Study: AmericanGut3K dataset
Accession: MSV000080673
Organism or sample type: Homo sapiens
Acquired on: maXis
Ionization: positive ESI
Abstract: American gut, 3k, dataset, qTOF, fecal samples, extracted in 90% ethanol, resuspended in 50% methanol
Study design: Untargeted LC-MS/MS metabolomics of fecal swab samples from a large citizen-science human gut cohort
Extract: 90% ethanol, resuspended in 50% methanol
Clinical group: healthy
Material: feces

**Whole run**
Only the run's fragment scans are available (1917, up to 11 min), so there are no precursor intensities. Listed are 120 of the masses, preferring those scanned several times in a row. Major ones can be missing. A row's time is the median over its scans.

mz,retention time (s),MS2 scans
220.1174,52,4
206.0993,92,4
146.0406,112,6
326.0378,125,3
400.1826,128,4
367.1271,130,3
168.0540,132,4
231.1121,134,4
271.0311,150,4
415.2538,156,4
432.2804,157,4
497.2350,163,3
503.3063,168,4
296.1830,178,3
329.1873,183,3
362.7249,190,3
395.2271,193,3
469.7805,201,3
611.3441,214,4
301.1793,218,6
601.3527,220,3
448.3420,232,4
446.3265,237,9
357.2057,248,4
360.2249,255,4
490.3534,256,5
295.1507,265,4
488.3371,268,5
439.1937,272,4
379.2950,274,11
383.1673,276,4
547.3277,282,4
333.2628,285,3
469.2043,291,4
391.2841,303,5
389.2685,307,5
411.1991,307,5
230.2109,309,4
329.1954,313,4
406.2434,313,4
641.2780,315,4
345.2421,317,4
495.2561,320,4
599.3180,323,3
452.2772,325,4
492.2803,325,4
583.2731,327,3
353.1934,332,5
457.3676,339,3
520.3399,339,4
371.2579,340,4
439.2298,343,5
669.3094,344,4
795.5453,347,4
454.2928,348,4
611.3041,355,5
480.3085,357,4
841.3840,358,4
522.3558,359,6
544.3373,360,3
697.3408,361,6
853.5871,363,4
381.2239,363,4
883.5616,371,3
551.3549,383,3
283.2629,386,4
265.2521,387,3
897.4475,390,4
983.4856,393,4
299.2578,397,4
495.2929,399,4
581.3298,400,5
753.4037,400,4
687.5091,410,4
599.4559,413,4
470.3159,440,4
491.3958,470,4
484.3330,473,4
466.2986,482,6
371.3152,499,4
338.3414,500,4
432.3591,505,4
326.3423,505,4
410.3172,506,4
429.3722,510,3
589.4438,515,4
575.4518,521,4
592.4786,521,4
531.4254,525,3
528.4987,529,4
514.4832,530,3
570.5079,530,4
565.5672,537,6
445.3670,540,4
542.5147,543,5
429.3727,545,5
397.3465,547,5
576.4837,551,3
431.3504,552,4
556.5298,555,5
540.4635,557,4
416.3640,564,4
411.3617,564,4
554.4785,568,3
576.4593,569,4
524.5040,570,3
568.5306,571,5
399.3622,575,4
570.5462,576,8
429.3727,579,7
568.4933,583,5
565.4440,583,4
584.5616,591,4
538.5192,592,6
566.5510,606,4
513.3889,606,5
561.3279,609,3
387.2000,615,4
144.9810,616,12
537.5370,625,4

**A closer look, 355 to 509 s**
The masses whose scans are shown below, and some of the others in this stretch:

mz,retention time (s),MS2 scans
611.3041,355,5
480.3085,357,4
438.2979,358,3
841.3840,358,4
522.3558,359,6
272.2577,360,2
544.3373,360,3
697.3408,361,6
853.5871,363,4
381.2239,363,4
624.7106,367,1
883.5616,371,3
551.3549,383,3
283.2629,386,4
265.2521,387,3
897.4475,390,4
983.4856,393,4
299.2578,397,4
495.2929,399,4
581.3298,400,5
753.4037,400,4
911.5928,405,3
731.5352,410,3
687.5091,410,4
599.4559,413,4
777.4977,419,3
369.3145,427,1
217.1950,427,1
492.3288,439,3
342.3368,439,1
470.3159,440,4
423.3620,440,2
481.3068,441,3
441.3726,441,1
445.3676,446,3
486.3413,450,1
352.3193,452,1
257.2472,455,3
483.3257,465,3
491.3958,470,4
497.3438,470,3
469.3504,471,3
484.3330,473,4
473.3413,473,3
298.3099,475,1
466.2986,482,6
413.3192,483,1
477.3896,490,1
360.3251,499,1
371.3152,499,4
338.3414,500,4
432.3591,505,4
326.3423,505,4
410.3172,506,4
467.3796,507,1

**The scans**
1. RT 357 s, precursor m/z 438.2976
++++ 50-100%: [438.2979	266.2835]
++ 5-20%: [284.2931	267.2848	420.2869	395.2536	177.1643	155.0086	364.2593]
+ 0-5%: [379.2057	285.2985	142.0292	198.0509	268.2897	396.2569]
C21H45NO6P+; most likely C21H44NO6P as [M+H]+. No structure assigned. Estimated probability 0.94. Class: Glycerophospholipids.
Fragment ions:
  438.2979: precursor
  420.2869: C21H43NO5P+ (H2O lost)
  395.2536: C19H40O6P+ (C2H5N lost)
  364.2593: C18H39NO4P+ (C3H6O2 lost)
  284.2931: C18H38NO+
  266.2835: C18H36N+
  198.0509: C5H13NO5P+
  155.0086: C3H8O5P+

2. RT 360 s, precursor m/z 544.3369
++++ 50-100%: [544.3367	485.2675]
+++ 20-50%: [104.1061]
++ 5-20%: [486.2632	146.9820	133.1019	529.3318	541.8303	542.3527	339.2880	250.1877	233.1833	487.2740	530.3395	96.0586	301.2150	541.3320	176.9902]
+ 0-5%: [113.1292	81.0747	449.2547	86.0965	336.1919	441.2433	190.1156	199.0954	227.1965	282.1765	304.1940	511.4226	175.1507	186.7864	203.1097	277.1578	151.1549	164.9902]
Tentative composition C26H52NNaO7P+.

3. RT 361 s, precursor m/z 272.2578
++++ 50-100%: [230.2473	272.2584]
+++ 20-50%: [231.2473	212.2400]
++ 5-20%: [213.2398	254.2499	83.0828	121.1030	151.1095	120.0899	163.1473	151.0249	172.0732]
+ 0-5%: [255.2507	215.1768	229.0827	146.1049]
C16H34NO2+; most likely C16H33NO2 as [M+H]+. No structure assigned. A better scan would help confirm this. Estimated probability 0.70.
Fragment ions:
  272.2584: precursor
  230.2473: C14H32NO+ (C2H2O lost)

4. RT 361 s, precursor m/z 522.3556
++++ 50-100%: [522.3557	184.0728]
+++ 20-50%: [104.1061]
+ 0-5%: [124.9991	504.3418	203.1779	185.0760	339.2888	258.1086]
Lipid: LPC 18:1 (C26H52NO7P, [M+H]+).
Fragment ions:
  522.3557: precursor
  504.3418: C26H51NO6P+ (H2O lost)
  339.2888: C21H39O3+
  203.1779: C15H23+
  184.0728: C5H15NO4P+
  124.9991: C2H6O4P+
  104.1061: C5H14NO+

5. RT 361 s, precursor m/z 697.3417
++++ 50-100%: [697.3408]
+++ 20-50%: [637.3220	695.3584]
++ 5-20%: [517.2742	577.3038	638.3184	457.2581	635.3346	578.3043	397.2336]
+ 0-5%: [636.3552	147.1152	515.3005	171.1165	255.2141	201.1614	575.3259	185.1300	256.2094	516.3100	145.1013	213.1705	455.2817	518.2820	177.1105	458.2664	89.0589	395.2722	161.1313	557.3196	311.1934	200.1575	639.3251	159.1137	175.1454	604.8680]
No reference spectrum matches. No formula scored well. Neutral losses: C6H12O6 to 517.2742. Small ions: 171.1165 C13H15+, 161.1313 C12H17+, 147.1152 C11H15+, 89.0589 C4H9O2+.

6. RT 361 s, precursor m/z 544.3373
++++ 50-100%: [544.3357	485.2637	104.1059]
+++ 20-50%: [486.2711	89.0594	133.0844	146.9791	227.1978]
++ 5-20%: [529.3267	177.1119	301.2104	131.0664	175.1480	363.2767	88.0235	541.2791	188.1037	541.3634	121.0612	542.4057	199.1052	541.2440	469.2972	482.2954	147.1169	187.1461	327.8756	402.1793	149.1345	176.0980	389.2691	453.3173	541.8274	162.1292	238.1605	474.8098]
Comes out with scan 4, and together they fit one molecule, C26H52NO7P, as [M+H]+ there and [M+Na]+ here. That would make the ion C26H52NNaO7P+.

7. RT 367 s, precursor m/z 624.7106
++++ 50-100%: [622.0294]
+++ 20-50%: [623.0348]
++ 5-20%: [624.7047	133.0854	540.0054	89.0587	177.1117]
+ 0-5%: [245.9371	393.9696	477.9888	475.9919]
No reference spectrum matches. No formula scored well. Small ions: 133.0854 C6H13O3+, 89.0587 C4H9O2+.

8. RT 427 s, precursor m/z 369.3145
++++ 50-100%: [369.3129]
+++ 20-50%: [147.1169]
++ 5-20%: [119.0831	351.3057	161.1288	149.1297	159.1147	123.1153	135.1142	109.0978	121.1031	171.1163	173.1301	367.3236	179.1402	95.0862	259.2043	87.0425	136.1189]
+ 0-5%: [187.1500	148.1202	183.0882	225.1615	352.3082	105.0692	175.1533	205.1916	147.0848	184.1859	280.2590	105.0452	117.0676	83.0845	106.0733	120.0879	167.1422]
Tentatively the lipid FA 26:5 (C26H42O2, [M+H-H2O]+).

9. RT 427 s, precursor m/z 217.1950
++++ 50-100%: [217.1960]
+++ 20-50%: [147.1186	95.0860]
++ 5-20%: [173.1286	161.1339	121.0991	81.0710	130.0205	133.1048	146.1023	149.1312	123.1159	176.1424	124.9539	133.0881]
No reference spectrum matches. No formula scored well. Neutral losses: C5H8 to 149.1312. Small ions: 149.1312 C11H17+, 123.1159 C9H15+.

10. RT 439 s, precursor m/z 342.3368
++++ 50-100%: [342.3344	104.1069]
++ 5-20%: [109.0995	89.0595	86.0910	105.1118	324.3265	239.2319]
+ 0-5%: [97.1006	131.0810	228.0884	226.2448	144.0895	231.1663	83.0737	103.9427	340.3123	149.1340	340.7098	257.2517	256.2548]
Composition C21H44NO2+; not identified further. Estimated probability 0.98. Class: Fatty Acyls.
Fragment ions:
  342.3344: precursor
  104.1069: C5H14NO+
  97.1006: C7H13+
Ranked candidates for C21H43NO2 [M+H]+:
  N-[(2R)-1-hydroxy-3-methylbutan-2-yl]hexadecanamide, CCCCCCCCCCCCCCCC(=O)NC(CO)C(C)C: 0.11
  N-(2-hydroxypropyl)octadecanamide, CCCCCCCCCCCCCCCCCC(=O)NCC(C)O: 0.04
  not listed: 0.85

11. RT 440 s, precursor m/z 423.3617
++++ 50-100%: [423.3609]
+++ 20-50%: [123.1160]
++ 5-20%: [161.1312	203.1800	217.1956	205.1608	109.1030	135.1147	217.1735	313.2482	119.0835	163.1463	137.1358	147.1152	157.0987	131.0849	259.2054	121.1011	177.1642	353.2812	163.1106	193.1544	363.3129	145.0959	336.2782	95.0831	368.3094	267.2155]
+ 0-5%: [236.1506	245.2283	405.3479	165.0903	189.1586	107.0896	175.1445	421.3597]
Composition C30H47O+; not identified further.

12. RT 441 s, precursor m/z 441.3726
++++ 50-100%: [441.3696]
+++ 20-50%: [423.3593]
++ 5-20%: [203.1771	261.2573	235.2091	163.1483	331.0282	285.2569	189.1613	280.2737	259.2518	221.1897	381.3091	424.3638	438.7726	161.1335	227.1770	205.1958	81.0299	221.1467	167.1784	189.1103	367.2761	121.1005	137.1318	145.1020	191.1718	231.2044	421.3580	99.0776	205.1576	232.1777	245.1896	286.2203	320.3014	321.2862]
Composition C30H49O2+; not identified further.

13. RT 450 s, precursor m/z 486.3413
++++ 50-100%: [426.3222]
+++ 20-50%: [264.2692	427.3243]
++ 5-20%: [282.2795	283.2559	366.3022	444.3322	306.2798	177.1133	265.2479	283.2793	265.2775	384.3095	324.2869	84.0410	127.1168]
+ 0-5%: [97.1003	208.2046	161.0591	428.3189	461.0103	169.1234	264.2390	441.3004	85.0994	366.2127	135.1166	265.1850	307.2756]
Tentative composition C26H48NO7+. A better scan would help confirm this.

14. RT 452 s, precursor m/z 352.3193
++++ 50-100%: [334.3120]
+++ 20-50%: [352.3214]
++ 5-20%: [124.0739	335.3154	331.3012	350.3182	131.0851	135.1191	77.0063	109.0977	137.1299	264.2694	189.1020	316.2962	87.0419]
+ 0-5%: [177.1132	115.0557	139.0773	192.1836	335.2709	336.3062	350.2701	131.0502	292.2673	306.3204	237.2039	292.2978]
Tentative composition C22H42NO2+. A better scan would help confirm this.

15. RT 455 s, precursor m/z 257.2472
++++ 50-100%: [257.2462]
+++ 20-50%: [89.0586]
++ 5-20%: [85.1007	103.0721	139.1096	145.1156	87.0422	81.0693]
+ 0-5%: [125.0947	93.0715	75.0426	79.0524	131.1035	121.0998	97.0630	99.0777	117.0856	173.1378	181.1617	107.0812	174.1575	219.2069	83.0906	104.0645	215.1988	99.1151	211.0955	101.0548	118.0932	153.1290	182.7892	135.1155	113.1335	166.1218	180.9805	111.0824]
Composition C16H33O2+; not identified further. Estimated probability 1.00. Class: Fatty Acyls.
Fragment ions:
  257.2462: precursor
  215.1988: C13H27O2+ (C3H6 lost)
  135.1155: C10H15+
  125.0947: C8H13O+
  121.0998: C9H13+
  85.1007: C6H13+
  81.0693: C6H9+
Ranked candidates for C16H32O2 [M+H]+:
  Methyl pentadecanoate, CCCCCCCCCCCCCCC(=O)OC: 0.25
  Ethyl myristate, CCCCCCCCCCCCCC(=O)OCC: 0.05
  not listed: 0.70

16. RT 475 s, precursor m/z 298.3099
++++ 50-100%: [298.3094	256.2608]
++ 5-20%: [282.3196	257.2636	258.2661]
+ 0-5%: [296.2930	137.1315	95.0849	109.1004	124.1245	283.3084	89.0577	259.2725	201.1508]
C19H40NO+; most likely C19H39NO as [M+H]+. No structure assigned. Estimated probability 0.93. Class: Fatty Acyls.
Fragment ions:
  298.3094: precursor
  256.2608: C16H34NO+ (C3H6 lost)
  137.1315: C10H17+
  109.1004: C8H13+
  95.0849: C7H11+

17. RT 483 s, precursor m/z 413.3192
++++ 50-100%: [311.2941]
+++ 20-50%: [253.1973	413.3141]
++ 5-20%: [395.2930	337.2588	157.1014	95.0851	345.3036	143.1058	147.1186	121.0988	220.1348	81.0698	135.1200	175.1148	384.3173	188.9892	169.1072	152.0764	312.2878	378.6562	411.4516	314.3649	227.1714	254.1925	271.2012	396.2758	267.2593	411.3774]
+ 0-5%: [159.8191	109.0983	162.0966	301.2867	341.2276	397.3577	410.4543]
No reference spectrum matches. No formula scored well. Small ions: 169.1072 C7H13N4O+, 143.1058 C8H15O2+, 95.0851 C7H11+, 81.0698 C6H9+.

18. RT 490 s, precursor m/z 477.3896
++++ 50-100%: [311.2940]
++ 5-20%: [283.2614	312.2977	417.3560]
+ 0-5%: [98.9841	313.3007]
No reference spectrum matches. Candidate ion formulas, none certain: C25H53N2O6+ 0.22.

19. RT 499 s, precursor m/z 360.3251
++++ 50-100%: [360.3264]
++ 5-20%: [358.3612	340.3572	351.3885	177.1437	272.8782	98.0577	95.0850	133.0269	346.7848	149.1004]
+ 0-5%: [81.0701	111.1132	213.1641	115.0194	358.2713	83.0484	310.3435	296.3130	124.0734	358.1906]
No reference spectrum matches. No formula scored well. Small ions: 95.0850 C7H11+, 81.0701 C6H9+.

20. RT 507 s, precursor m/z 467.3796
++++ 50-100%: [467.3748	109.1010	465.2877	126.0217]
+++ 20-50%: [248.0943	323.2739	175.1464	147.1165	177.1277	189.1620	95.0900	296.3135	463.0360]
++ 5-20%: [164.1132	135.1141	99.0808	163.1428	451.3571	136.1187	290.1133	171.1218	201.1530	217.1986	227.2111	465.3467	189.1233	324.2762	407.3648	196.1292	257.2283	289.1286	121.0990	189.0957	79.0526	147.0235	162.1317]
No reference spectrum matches. No formula scored well. Small ions: 163.1428 C7H19N2O2+, 147.1165 C11H15+, 109.1010 C8H13+.

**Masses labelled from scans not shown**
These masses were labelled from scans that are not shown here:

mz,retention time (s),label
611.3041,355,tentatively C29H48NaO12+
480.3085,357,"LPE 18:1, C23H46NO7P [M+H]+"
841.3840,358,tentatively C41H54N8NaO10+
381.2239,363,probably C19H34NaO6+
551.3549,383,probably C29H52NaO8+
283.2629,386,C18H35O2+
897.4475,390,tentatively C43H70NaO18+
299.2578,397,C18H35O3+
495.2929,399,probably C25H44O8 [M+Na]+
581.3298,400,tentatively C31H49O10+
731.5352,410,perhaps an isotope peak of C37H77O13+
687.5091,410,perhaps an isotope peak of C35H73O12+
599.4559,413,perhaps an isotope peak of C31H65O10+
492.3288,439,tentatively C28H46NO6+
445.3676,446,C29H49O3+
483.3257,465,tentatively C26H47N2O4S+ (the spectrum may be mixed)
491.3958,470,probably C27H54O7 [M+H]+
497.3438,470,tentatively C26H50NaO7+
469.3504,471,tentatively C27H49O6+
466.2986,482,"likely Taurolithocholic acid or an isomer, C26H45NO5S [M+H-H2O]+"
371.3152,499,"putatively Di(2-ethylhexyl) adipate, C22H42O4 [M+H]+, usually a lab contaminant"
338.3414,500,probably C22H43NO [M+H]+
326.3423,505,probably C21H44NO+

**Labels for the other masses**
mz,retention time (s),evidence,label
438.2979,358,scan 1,probably C21H44NO6P [M+H]+
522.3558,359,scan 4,"LPC 18:1, C26H52NO7P [M+H]+"
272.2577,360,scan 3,probably C16H33NO2 [M+H]+
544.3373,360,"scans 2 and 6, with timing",probably [M+Na]+ of the molecule that gives 522.3558 (LPC 18:1)
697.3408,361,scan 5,no label
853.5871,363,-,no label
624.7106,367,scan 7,no label
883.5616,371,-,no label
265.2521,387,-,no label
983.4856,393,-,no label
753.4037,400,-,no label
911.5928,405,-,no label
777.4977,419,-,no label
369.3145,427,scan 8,"tentatively FA 26:5, C26H42O2 [M+H-H2O]+"
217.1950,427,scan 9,no label
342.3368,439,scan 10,C21H44NO2+
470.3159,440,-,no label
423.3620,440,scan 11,probably C30H47O+
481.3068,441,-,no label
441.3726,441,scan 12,probably C30H49O2+
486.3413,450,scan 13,tentatively C26H48NO7+
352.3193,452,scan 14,tentatively C22H42NO2+
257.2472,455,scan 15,C16H33O2+
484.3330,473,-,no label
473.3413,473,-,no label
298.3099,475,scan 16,probably C19H39NO [M+H]+
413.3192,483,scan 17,no label
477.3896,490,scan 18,no label
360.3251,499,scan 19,no label
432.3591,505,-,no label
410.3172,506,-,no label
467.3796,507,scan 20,no label

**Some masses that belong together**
- At 359 s, 2 masses probably come from one molecule, LPC 18:1 (C26H52NO7P): 522.3558 [M+H]+ and 544.3373 [M+Na]+.